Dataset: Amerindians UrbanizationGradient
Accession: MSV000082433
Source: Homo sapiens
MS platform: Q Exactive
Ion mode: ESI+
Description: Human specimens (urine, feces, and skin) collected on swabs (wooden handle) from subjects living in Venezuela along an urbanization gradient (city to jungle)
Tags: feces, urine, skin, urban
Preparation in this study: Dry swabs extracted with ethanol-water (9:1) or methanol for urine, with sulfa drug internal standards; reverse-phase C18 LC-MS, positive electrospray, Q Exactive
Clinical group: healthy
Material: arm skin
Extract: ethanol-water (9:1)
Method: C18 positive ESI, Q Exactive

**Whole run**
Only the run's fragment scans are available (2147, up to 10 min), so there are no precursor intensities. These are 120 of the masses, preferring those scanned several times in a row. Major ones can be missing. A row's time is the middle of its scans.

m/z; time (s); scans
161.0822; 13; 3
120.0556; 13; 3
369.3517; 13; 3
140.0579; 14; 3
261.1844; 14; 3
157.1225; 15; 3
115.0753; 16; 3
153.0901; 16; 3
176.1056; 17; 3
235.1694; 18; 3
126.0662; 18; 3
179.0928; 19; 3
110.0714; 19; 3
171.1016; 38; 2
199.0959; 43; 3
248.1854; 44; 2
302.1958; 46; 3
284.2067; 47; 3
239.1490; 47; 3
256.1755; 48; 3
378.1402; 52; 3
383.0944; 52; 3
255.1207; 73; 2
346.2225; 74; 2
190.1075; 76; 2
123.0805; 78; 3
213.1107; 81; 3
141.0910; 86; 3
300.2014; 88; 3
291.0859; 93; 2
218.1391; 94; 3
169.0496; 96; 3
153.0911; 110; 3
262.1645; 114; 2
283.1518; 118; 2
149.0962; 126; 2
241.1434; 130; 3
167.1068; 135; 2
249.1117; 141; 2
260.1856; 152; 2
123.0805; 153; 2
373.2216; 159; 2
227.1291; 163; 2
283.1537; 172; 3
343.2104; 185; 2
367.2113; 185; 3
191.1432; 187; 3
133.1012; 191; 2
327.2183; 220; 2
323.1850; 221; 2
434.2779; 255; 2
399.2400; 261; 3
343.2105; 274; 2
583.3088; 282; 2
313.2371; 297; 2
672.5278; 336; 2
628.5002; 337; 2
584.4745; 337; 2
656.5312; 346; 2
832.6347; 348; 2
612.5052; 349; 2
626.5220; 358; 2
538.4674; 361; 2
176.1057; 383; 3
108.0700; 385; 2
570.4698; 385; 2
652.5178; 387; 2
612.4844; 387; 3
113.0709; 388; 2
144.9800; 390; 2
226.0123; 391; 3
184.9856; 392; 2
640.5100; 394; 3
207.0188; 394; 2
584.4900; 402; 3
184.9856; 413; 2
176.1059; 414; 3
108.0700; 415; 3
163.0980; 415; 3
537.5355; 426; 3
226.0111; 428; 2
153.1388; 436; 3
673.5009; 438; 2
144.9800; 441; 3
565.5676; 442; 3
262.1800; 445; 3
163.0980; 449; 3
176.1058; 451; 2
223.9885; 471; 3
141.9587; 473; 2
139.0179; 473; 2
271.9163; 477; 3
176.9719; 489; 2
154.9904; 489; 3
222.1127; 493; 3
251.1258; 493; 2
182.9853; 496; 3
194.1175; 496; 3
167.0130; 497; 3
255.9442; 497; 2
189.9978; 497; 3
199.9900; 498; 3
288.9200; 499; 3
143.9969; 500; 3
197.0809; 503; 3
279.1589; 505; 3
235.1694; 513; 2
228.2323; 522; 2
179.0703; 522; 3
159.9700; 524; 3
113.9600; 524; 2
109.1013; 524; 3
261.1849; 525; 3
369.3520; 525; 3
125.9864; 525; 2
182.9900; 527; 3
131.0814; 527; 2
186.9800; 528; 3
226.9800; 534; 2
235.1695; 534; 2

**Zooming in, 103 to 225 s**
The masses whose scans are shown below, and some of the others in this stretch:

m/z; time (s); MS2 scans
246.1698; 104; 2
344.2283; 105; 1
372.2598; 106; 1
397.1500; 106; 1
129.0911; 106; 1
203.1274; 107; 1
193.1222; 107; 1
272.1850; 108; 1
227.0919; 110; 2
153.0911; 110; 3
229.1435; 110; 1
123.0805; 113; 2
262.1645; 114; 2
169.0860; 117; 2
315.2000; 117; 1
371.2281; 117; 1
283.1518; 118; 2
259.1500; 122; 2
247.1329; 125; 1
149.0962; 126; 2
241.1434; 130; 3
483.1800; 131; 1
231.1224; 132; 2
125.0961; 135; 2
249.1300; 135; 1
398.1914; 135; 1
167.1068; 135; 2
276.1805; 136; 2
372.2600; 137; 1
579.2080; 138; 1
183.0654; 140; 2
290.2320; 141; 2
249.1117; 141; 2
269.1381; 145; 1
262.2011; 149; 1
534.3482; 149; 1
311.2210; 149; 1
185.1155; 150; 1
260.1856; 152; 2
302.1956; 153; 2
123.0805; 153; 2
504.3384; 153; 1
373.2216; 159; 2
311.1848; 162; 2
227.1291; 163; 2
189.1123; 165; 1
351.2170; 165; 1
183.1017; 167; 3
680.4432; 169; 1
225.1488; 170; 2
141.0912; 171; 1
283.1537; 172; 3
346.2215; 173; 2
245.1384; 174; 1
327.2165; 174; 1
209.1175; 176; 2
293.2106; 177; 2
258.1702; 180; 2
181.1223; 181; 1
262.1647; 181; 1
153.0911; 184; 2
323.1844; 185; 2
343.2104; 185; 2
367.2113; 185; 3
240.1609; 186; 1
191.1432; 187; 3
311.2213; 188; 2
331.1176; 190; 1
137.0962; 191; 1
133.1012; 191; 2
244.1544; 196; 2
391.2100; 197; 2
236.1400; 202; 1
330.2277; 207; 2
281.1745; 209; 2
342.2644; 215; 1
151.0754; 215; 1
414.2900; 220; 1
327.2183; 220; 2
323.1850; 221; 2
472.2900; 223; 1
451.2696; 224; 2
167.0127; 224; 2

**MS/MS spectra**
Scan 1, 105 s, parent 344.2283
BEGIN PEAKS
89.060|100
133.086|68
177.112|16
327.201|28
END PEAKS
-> heptaethylene glycol, OCCOCCOCCOCCOCCOCCOCCO; C14H30O8, [M+NH4]+. No standard was run. (p = 0.96).
Assigned peaks:
  89.060 = C4H9O2+ (piece *CCOCCO)
  133.086 = C6H13O3+ (piece *CCOCCOCCO)
  177.112 = C8H17O4+ (piece *CCOCCOCCOCCO)
  327.201 = C14H31O8+ (loss of NH3)
Candidates for C14H30O8 [M+NH4]+, with the chance of each:
  heptaethylene glycol, OCCOCCOCCOCCOCCOCCOCCO (0.96)
  none of these (0.04)

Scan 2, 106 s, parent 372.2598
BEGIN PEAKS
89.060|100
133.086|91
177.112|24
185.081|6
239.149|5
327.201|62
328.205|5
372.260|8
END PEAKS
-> Likely formula C16H34O8 ([M+NH4]+, ion C16H38NO8+). (p = 0.94). Class: Organooxygen compounds.
Assigned peaks:
  89.060 = C4H9O2+
  133.086 = C6H13O3+
  177.112 = C8H17O4+
  185.081 = C9H13O4+
  239.149 = C10H23O6+
  327.201 = C14H31O8+ (loss of C2H7N)
  372.260 = precursor
Candidates for C16H34O8 [M+NH4]+, with the chance of each:
  CCOCCOCCOCCOCCOCCOCCOCCO (0.20)
  none of these (0.80)

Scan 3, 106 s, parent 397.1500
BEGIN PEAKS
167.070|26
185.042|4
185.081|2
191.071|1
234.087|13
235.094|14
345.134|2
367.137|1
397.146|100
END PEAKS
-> Likely formula C17H26O9 ([M+Na]+, ion C17H26NaO9+). (p = 0.97). Class: Organooxygen compounds.
Assigned peaks:
  167.070 = C9H11O3+
  185.042 = C6H10NaO5+
  185.081 = C9H13O4+
  191.071 = C11H11O3+
  234.087 = C11H15NaO4+•
  235.094 = C11H16NaO4+
  367.137 = C16H24NaO8+ (loss of CH2O)
  397.146 = precursor
Candidates for C17H26O9 [M+Na]+, with the chance of each:
  Dihydrosyringin, COc1cc(CCCO)cc(OC)c1OC1OC(CO)C(O)C(O)C1O (0.23)
  none of these (0.77)

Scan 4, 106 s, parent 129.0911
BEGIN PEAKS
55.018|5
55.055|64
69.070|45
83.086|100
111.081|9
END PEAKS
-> Likely formula C7H12O2 ([M+H]+, ion C7H13O2+). (p = 0.94).
Assigned peaks:
  55.018 = C3H3O+ (loss of C4H10O)
  55.055 = C4H7+ (loss of C3H6O2)
  69.070 = C5H9+ (loss of C2H4O2)
  83.086 = C6H11+ (loss of CH2O2)
  111.081 = C7H11O+ (loss of H2O)
Candidates for C7H12O2 [M+H]+, with the chance of each:
  CCC1CCCC(=O)O1 (0.04)
  4-butan-2-yloxetan-2-one, CCC(C)C1CC(=O)O1 (0.04)
  CC1CCC(=O)OC1C (0.04)
  none of these (0.88)

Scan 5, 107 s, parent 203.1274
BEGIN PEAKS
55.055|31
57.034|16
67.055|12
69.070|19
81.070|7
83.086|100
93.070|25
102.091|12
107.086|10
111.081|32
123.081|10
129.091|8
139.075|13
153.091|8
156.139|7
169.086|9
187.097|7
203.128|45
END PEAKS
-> The ion is C10H19O4+. (p = 1.00).
Assigned peaks:
  55.055 = C4H7+
  57.034 = C3H5O+
  67.055 = C5H7+
  69.070 = C5H9+
  81.070 = C6H9+
  83.086 = C6H11+
  93.070 = C7H9+
  107.086 = C8H11+
  111.081 = C7H11O+ (loss of C3H8O3)
  129.091 = C7H13O2+ (loss of C3H6O2)
  139.075 = C8H11O2+
  153.091 = C9H13O2+
  169.086 = C9H13O3+
  187.097 = C9H15O4+ (loss of CH4)
  203.128 = precursor
Candidates, with the chance of each:
  O=C(CCCCCCO)OCC(O)CO as [M+H-H2O]+ (in silico) (0.11)
  2,3-dihydroxypropyl hept-4-enoate, CCC=CCCC(=O)OCC(O)CO as [M+H]+ (0.04)
  none of these (0.85)

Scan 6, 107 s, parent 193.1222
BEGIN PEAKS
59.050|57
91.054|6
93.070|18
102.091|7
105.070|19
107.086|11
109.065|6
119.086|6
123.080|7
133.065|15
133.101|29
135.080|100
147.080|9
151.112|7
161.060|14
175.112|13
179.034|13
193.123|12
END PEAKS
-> The ion is C12H17O2+. (p = 1.00).
Assigned peaks:
  59.050 = C3H7O+
  91.054 = C7H7+
  93.070 = C7H9+
  105.070 = C8H9+ (loss of C4H8O2)
  107.086 = C8H11+ (loss of C4H6O2)
  109.065 = C7H9O+ (loss of C5H8O)
  119.086 = C9H11+ (loss of C3H6O2)
  133.065 = C9H9O+ (loss of C3H8O)
  133.101 = C10H13+ (loss of C2H4O2)
  147.080 = C10H11O+ (loss of C2H6O)
  151.112 = C10H15O+ (loss of C2H2O)
  175.112 = C12H15O+ (loss of H2O)
  193.123 = precursor

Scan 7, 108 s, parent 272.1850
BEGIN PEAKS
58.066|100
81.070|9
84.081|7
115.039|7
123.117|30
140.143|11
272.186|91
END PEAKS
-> Likely formula C14H25NO4 ([M+H]+, ion C14H26NO4+). (p = 0.98). Class: Fatty Acyls.
Assigned peaks:
  58.066 = C3H8N+
  81.070 = C6H9+
  84.081 = C5H10N+
  115.039 = C5H7O3+
  123.117 = C9H15+
  140.143 = C9H18N+
  272.186 = precursor
Candidates for C14H25NO4 [M+H]+, with the chance of each:
  COC(=O)CCC(=O)OC1CC(C)(C)NC(C)(C)C1 (0.25)
  CC1(C)CC(OC(=O)CCCC(=O)O)CC(C)(C)N1 (0.23)
  CC(CC(=O)OC1CC(C)(C)NC(C)(C)C1)C(=O)O (0.04)
  none of these (0.48)

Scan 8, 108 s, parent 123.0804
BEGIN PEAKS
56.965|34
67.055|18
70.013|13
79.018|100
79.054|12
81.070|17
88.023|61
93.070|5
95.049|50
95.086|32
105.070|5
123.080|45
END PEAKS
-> Likely formula C8H10O ([M+H]+, ion C8H11O+). (p = 0.96).
Assigned peaks:
  67.055 = C5H7+ (loss of C3H4O)
  79.018 = C5H3O+ (loss of C3H8)
  79.054 = C6H7+ (loss of C2H4O)
  81.070 = C6H9+ (loss of C2H2O)
  93.070 = C7H9+ (loss of CH2O)
  95.049 = C6H7O+ (loss of C2H4)
  95.086 = C7H11+ (loss of CO)
  105.070 = C8H9+ (loss of H2O)

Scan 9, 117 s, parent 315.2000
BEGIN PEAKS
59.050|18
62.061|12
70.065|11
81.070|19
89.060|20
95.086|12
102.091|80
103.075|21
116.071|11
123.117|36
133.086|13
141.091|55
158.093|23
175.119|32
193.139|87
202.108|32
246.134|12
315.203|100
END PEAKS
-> By mass alone: 123.117 C9H15+, 116.071 C5H10NO2+, 95.086 C7H11+, 89.060 C4H9O2+, 81.070 C6H9+, 70.065 C4H8N+, 62.061 C2H8NO+, 59.050 C3H7O+. No formula scored well. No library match.

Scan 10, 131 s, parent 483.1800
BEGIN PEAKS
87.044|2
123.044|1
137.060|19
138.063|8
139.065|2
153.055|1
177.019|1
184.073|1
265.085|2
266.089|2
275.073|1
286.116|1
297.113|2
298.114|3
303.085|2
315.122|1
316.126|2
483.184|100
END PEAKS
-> By mass alone: 153.055 C8H9O3+, 87.044 C4H7O2+. Candidate ion formulas, none certain: C22H31N2O8S+, score 0.12. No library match.

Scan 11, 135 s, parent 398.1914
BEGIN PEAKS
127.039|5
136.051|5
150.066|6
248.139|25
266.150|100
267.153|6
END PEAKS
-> Tentative composition C18H28N3O7+. This ion alone may not settle the call. (p = 0.70).
Assigned peaks:
  127.039 = C6H7O3+
  136.051 = C6H6N3O+
  150.066 = C7H8N3O+
  248.139 = C13H18N3O2+
  266.150 = C13H20N3O3+

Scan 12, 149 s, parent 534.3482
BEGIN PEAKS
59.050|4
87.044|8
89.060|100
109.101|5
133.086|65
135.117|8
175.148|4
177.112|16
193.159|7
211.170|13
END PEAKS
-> Likely formula C23H48O12 ([M+NH4]+, ion C23H52NO12+). (p = 0.81). Class: Organooxygen compounds.
Assigned peaks:
  59.050 = C3H7O+
  87.044 = C4H7O2+
  89.060 = C4H9O2+
  109.101 = C8H13+
  133.086 = C6H13O3+
  135.117 = C10H15+
  175.148 = C13H19+
  177.112 = C8H17O4+
  193.159 = C13H21O+
  211.170 = C13H23O2+
Candidates for C23H48O12 [M+NH4]+, with the chance of each:
  COCCOCCOCCOCCOCCOCCOCCOCCOCCOCCOCCO (0.13)
  CC(O)COCCOCCOCCOCCOCCOCCOCCOCCOCCOCCO (0.04)
  none of these (0.83)

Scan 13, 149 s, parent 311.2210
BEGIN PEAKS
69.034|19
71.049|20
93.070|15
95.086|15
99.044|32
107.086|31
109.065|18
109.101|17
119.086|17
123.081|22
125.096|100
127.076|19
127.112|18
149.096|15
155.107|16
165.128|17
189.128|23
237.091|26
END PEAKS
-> A weak lead: FA 18:3;O2, C18H30O4, [M+H]+. (p = 0.57).
Assigned peaks:
  69.034 = C4H5O+
  71.049 = C4H7O+
  93.070 = C7H9+
  95.086 = C7H11+
  99.044 = C5H7O2+
  107.086 = C8H11+
  109.065 = C7H9O+
  109.101 = C8H13+
  119.086 = C9H11+
  127.076 = C7H11O2+
  127.112 = C8H15O+
  149.096 = C10H13O+
  155.107 = C9H15O2+
  165.128 = C11H17O+

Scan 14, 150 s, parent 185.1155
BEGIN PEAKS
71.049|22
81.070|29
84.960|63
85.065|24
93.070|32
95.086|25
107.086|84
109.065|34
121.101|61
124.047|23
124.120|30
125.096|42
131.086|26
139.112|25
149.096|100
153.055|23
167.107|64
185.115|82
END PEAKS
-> By mass alone: 107.086 C8H11+, 95.086 C7H11+, 93.070 C7H9+. No formula scored well. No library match.

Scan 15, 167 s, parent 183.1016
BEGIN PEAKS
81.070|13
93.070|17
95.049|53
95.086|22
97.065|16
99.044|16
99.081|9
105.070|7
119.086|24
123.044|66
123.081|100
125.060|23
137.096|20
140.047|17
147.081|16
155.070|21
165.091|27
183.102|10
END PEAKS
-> The ion is C10H15O3+. (p = 1.00).
Assigned peaks:
  81.070 = C6H9+
  93.070 = C7H9+ (loss of C3H6O3)
  95.049 = C6H7O+ (loss of C4H8O2)
  95.086 = C7H11+ (loss of C3H4O3)
  97.065 = C6H9O+ (loss of C4H6O2)
  99.044 = C5H7O2+ (loss of C5H8O)
  99.081 = C6H11O+ (loss of C4H4O2)
  105.070 = C8H9+ (loss of C2H6O3)
  119.086 = C9H11+ (loss of CH2O2 + H2O)
  123.044 = C7H7O2+ (loss of C3H8O)
  125.060 = C7H9O2+ (loss of C3H6O)
  137.096 = C9H13O+ (loss of CH2O2)
  140.047 = C7H8O3+•
  147.081 = C10H11O+ (loss of 2 H2O)
  155.070 = C8H11O3+ (loss of C2H4)
  165.091 = C10H13O2+ (loss of H2O)
  183.102 = precursor

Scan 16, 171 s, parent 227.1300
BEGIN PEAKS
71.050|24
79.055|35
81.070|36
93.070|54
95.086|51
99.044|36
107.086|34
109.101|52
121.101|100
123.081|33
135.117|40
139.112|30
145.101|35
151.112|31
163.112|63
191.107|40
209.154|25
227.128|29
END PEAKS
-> The ion is C12H19O4+. (p = 0.92).
Assigned peaks:
  71.050 = C4H7O+
  79.055 = C6H7+
  81.070 = C6H9+
  93.070 = C7H9+
  95.086 = C7H11+
  99.044 = C5H7O2+
  107.086 = C8H11+
  109.101 = C8H13+
  135.117 = C10H15+ (loss of C2H4O4)
  139.112 = C9H15O+ (loss of C3H4O3)
  145.101 = C11H13+
  151.112 = C10H15O+ (loss of C2H4O3)
  163.112 = C11H15O+ (loss of CH2O2 + H2O)
  191.107 = C12H15O2+ (loss of 2 H2O)
  227.128 = precursor

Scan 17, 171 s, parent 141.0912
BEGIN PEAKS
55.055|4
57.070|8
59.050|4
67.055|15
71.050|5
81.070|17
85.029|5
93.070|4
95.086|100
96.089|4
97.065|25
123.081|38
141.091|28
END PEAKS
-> The ion is C8H13O2+. (p = 1.00).
Assigned peaks:
  55.055 = C4H7+ (loss of C4H6O2)
  57.070 = C4H9+ (loss of C4H4O2)
  59.050 = C3H7O+ (loss of C5H6O)
  67.055 = C5H7+ (loss of C3H6O2)
  71.050 = C4H7O+ (loss of C4H6O)
  81.070 = C6H9+ (loss of C2H4O2)
  85.029 = C4H5O2+ (loss of C4H8)
  93.070 = C7H9+ (loss of CH4O2)
  95.086 = C7H11+ (loss of CH2O2)
  97.065 = C6H9O+ (loss of C2H4O)
  141.091 = precursor

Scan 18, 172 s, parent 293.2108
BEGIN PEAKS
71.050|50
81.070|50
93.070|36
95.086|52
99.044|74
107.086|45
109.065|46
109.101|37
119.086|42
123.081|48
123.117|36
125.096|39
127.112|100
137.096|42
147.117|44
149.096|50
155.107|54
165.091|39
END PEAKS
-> The ion is C18H29O3+. (p = 1.00).
Assigned peaks:
  71.050 = C4H7O+
  81.070 = C6H9+
  93.070 = C7H9+
  95.086 = C7H11+
  99.044 = C5H7O2+
  107.086 = C8H11+
  109.065 = C7H9O+
  109.101 = C8H13+
  119.086 = C9H11+
  123.117 = C9H15+
  127.112 = C8H15O+
  137.096 = C9H13O+
  147.117 = C11H15+
  149.096 = C10H13O+
  155.107 = C9H15O2+
  165.091 = C10H13O2+

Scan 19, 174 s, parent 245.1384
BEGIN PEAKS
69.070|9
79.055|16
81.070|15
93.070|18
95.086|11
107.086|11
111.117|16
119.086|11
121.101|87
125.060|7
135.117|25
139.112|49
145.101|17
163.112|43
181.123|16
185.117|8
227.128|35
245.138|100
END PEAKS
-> Likely formula C12H20O5 ([M+H]+, ion C12H21O5+). (p = 0.94).
Assigned peaks:
  69.070 = C5H9+
  79.055 = C6H7+
  81.070 = C6H9+
  93.070 = C7H9+
  95.086 = C7H11+
  107.086 = C8H11+
  111.117 = C8H15+
  119.086 = C9H11+
  125.060 = C7H9O2+
  135.117 = C10H15+
  139.112 = C9H15O+
  145.101 = C11H13+
  163.112 = C11H15O+
  181.123 = C11H17O2+ (loss of CH2O2 + H2O)
  185.117 = C10H17O3+ (loss of C2H4O2)
  227.128 = C12H19O4+ (loss of H2O)
  245.138 = precursor
Candidates for C12H20O5 [M+H]+, with the chance of each:
  Pandangolide 1a, CC1CCCCCC(O)C(=O)C(O)CC(=O)O1 (0.09)
  6-[5-(carboxymethyl)oxolan-2-yl]hexanoic acid, O=C(O)CCCCCC1CCC(CC(=O)O)O1 (0.05)
  O=C(O)CCCCCCCC1OC(=O)CC1O (0.03)
  none of these (0.83)

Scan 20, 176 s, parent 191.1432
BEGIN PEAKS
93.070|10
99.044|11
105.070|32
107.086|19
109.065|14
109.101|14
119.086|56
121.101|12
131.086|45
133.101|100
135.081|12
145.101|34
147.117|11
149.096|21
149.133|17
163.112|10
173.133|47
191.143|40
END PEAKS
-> The ion is C13H19O+. (p = 1.00).
Assigned peaks:
  93.070 = C7H9+ (loss of C6H10O)
  105.070 = C8H9+ (loss of C5H10O)
  107.086 = C8H11+ (loss of C5H8O)
  109.065 = C7H9O+ (loss of C6H10)
  109.101 = C8H13+ (loss of C5H6O)
  119.086 = C9H11+ (loss of C4H8O)
  131.086 = C10H11+ (loss of C3H8O)
  133.101 = C10H13+ (loss of C3H6O)
  145.101 = C11H13+ (loss of C2H6O)
  147.117 = C11H15+ (loss of C2H4O)
  149.096 = C10H13O+ (loss of C3H6)
  149.133 = C11H17+ (loss of C2H2O)
  163.112 = C11H15O+ (loss of C2H4)
  173.133 = C13H17+ (loss of H2O)
  191.143 = precursor

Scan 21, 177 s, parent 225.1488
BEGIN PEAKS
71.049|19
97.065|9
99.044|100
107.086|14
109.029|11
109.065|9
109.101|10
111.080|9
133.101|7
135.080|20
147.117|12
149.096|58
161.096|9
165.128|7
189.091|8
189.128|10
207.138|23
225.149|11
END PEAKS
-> Likely formula C13H20O3 ([M+H]+, ion C13H21O3+). (p = 0.90).
Assigned peaks:
  71.049 = C4H7O+
  97.065 = C6H9O+
  99.044 = C5H7O2+
  107.086 = C8H11+
  109.029 = C6H5O2+
  109.065 = C7H9O+
  109.101 = C8H13+
  111.080 = C7H11O+
  133.101 = C10H13+ (loss of C3H8O3)
  147.117 = C11H15+ (loss of C2H6O3)
  149.096 = C10H13O+ (loss of C3H8O2)
  161.096 = C11H13O+
  165.128 = C11H17O+ (loss of C2H4O2)
  189.128 = C13H17O+ (loss of 2 H2O)
  207.138 = C13H19O2+ (loss of H2O)
  225.149 = precursor

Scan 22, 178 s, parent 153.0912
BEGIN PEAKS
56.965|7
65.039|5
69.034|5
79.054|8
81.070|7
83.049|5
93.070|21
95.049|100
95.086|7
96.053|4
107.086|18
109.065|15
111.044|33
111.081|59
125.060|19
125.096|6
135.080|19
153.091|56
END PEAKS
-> The ion is C9H13O2+. (p = 1.00).
Assigned peaks:
  65.039 = C5H5+ (loss of C4H8O2)
  69.034 = C4H5O+ (loss of C5H8O)
  79.054 = C6H7+ (loss of C3H6O2)
  81.070 = C6H9+ (loss of C3H4O2)
  83.049 = C5H7O+ (loss of C4H6O)
  93.070 = C7H9+ (loss of C2H4O2)
  95.049 = C6H7O+ (loss of C3H6O)
  95.086 = C7H11+ (loss of C2H2O2)
  107.086 = C8H11+ (loss of CH2O2)
  109.065 = C7H9O+ (loss of C2H4O)
  111.044 = C6H7O2+ (loss of C3H6)
  111.081 = C7H11O+ (loss of C2H2O)
  125.060 = C7H9O2+ (loss of C2H4)
  153.091 = precursor

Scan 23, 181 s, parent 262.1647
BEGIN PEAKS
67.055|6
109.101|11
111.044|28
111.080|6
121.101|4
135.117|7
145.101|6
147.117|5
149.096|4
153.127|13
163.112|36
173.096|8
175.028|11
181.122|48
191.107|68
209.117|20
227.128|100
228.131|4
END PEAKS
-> Likely formula C12H20O5 ([M+NH4]+, ion C12H24NO5+). (p = 0.99).
Assigned peaks:
  67.055 = C5H7+
  109.101 = C8H13+
  111.044 = C6H7O2+
  111.080 = C7H11O+
  135.117 = C10H15+
  145.101 = C11H13+
  147.117 = C11H15+
  149.096 = C10H13O+
  153.127 = C10H17O+
  163.112 = C11H15O+
  173.096 = C12H13O+
  181.122 = C11H17O2+
  191.107 = C12H15O2+
  209.117 = C12H17O3+ (loss of 2 H2O + NH3)
  227.128 = C12H19O4+ (loss of H2O + NH3)

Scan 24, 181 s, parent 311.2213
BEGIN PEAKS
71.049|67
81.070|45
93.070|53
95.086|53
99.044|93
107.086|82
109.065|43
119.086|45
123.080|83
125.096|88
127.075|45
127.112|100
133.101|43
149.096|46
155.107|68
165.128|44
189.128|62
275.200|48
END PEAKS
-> The ion is C18H31O4+. (p = 1.00).
Assigned peaks:
  71.049 = C4H7O+
  81.070 = C6H9+
  93.070 = C7H9+
  95.086 = C7H11+
  99.044 = C5H7O2+
  107.086 = C8H11+
  109.065 = C7H9O+
  119.086 = C9H11+
  127.075 = C7H11O2+
  127.112 = C8H15O+
  133.101 = C10H13+
  149.096 = C10H13O+
  155.107 = C9H15O2+
  165.128 = C11H17O+
  275.200 = C18H27O2+ (loss of 2 H2O)

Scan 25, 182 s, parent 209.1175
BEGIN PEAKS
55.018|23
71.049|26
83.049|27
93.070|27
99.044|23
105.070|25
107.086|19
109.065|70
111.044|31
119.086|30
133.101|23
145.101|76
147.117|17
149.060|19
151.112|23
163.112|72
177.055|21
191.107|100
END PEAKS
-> The ion is C12H17O3+. (p = 1.00).
Assigned peaks:
  55.018 = C3H3O+
  71.049 = C4H7O+
  83.049 = C5H7O+
  93.070 = C7H9+
  99.044 = C5H7O2+
  105.070 = C8H9+
  107.086 = C8H11+
  109.065 = C7H9O+
  111.044 = C6H7O2+ (loss of C6H10O)
  119.086 = C9H11+ (loss of C3H6O3)
  133.101 = C10H13+ (loss of C2H4O3)
  145.101 = C11H13+ (loss of CH2O2 + H2O)
  147.117 = C11H15+ (loss of CH2O3)
  149.060 = C9H9O2+ (loss of C3H8O)
  151.112 = C10H15O+ (loss of C2H2O2)
  163.112 = C11H15O+ (loss of CH2O2)
  191.107 = C12H15O2+ (loss of H2O)

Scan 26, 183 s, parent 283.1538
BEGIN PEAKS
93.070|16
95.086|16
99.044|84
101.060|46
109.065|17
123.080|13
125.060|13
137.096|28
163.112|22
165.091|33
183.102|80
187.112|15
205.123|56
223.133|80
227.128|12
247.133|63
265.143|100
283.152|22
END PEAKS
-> The ion is C15H23O5+. (p = 1.00).
Assigned peaks:
  93.070 = C7H9+
  95.086 = C7H11+
  99.044 = C5H7O2+
  101.060 = C5H9O2+
  109.065 = C7H9O+
  125.060 = C7H9O2+
  137.096 = C9H13O+
  163.112 = C11H15O+
  165.091 = C10H13O2+
  183.102 = C10H15O3+
  187.112 = C13H15O+
  205.123 = C13H17O2+ (loss of C2H6O3)
  223.133 = C13H19O3+ (loss of C2H4O2)
  227.128 = C12H19O4+ (loss of C3H4O)
  247.133 = C15H19O3+ (loss of 2 H2O)
  265.143 = C15H21O4+ (loss of H2O)
  283.152 = precursor

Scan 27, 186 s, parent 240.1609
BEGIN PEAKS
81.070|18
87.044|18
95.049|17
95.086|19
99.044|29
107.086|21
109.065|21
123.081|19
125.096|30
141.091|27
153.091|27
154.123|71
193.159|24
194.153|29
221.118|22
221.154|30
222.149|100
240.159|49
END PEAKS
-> Likely formula C13H21NO3 ([M+H]+, ion C13H22NO3+). (p = 0.77).
Assigned peaks:
  81.070 = C6H9+
  87.044 = C4H7O2+
  95.049 = C6H7O+
  95.086 = C7H11+
  99.044 = C5H7O2+
  107.086 = C8H11+
  109.065 = C7H9O+
  141.091 = C8H13O2+ (loss of C5H9NO)
  153.091 = C9H13O2+ (loss of C4H9NO)
  154.123 = C9H16NO+ (loss of C4H6O2)
  194.153 = C12H20NO+ (loss of CH2O2)
  222.149 = C13H20NO2+ (loss of H2O)
  240.159 = precursor

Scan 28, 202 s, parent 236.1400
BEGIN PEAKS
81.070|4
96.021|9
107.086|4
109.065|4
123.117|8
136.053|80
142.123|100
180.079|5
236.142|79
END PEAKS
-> By mass alone: 123.117 C9H15+. Candidate ion formulas, none certain: C12H18N3O2+, score 0.11. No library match.

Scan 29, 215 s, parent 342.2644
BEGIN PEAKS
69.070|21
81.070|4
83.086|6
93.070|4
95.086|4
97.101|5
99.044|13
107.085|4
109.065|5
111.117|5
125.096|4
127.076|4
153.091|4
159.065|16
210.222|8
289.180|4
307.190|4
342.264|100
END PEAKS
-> Tentative composition C19H36NO4+. (p = 0.77).
Assigned peaks:
  69.070 = C5H9+
  81.070 = C6H9+
  83.086 = C6H11+
  93.070 = C7H9+
  95.086 = C7H11+
  97.101 = C7H13+
  99.044 = C5H7O2+
  107.085 = C8H11+
  109.065 = C7H9O+
  111.117 = C8H15+
  127.076 = C7H11O2+
  153.091 = C9H13O2+
  159.065 = C7H11O4+
  210.222 = C14H28N+
  342.264 = precursor

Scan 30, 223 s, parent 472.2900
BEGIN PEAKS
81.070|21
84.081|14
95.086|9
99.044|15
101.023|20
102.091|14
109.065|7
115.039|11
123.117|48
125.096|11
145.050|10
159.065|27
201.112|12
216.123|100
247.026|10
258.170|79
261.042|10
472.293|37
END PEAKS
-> Tentative composition C24H42NO8+. A better scan would help confirm this. (p = 0.79).
Assigned peaks:
  81.070 = C6H9+
  95.086 = C7H11+
  99.044 = C5H7O2+
  101.023 = C4H5O3+
  109.065 = C7H9O+
  115.039 = C5H7O3+
  123.117 = C9H15+
  145.050 = C6H9O4+
  159.065 = C7H11O4+
  201.112 = C10H17O4+
  216.123 = C10H18NO4+
  258.170 = C13H24NO4+
  472.293 = precursor

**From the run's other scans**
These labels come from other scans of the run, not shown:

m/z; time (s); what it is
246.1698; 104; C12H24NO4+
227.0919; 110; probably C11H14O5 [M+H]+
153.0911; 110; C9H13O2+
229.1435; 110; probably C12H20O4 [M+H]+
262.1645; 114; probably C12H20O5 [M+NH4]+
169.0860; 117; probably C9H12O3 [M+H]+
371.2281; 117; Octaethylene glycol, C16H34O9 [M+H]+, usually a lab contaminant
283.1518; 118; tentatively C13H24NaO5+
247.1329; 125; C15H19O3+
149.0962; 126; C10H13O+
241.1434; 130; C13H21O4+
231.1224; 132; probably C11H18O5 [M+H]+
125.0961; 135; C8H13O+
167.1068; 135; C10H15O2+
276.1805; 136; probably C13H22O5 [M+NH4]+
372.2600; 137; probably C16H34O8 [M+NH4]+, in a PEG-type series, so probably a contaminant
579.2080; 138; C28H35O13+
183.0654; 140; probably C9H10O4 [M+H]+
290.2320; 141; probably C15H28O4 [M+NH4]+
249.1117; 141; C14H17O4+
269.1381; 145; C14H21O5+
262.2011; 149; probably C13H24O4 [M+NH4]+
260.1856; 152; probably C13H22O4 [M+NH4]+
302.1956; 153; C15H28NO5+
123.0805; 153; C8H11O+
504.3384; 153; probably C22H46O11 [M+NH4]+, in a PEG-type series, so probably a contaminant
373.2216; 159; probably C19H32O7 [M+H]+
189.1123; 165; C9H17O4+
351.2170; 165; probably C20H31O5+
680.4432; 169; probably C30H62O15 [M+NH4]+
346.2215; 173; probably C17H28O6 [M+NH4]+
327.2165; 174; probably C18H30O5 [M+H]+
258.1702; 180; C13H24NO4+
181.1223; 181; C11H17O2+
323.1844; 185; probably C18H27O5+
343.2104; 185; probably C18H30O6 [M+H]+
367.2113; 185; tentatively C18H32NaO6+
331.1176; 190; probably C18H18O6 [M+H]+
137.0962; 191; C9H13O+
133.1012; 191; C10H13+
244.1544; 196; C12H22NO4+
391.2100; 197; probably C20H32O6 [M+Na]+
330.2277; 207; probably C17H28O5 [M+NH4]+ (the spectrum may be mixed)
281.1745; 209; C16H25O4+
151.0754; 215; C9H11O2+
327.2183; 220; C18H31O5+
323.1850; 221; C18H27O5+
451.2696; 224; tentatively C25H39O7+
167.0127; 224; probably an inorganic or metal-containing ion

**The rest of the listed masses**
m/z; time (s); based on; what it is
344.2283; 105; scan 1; heptaethylene glycol, C14H30O8 [M+NH4]+, usually a lab contaminant
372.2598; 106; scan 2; probably C16H34O8 [M+NH4]+, in a PEG-type series, so probably a contaminant
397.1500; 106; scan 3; probably C17H26O9 [M+Na]+
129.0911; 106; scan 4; probably C7H12O2 [M+H]+
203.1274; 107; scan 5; C10H19O4+
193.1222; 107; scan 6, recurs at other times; C12H17O2+ (perhaps background, or a peak's tail)
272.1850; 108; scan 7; probably C14H25NO4 [M+H]+
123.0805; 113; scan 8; probably C8H10O [M+H]+
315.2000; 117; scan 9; not assigned
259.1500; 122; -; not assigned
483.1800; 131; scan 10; not assigned
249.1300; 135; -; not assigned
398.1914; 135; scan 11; tentatively C18H28N3O7+
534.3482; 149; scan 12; probably C23H48O12 [M+NH4]+, in a PEG-type series, so probably a contaminant
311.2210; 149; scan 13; tentatively FA 18:3;O2, C18H30O4 [M+H]+
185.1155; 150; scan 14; not assigned
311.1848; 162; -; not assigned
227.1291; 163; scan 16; C12H19O4+
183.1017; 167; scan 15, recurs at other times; C10H15O3+ (perhaps background, or a peak's tail)
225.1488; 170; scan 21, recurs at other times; probably C13H20O3 [M+H]+ (perhaps background, or a peak's tail)
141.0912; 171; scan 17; C8H13O2+
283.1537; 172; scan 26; C15H23O5+
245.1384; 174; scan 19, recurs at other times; probably C12H20O5 [M+H]+ (perhaps background, or a peak's tail)
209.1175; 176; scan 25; C12H17O3+
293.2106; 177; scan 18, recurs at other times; C18H29O3+ (perhaps background, or a peak's tail)
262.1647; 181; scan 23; probably C12H20O5 [M+NH4]+
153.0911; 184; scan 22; C9H13O2+
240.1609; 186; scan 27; probably C13H21NO3 [M+H]+
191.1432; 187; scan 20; C13H19O+
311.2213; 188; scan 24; C18H31O4+
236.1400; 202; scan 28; not assigned
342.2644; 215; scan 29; tentatively C19H36NO4+
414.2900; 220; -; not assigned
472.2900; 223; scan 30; tentatively C24H42NO8+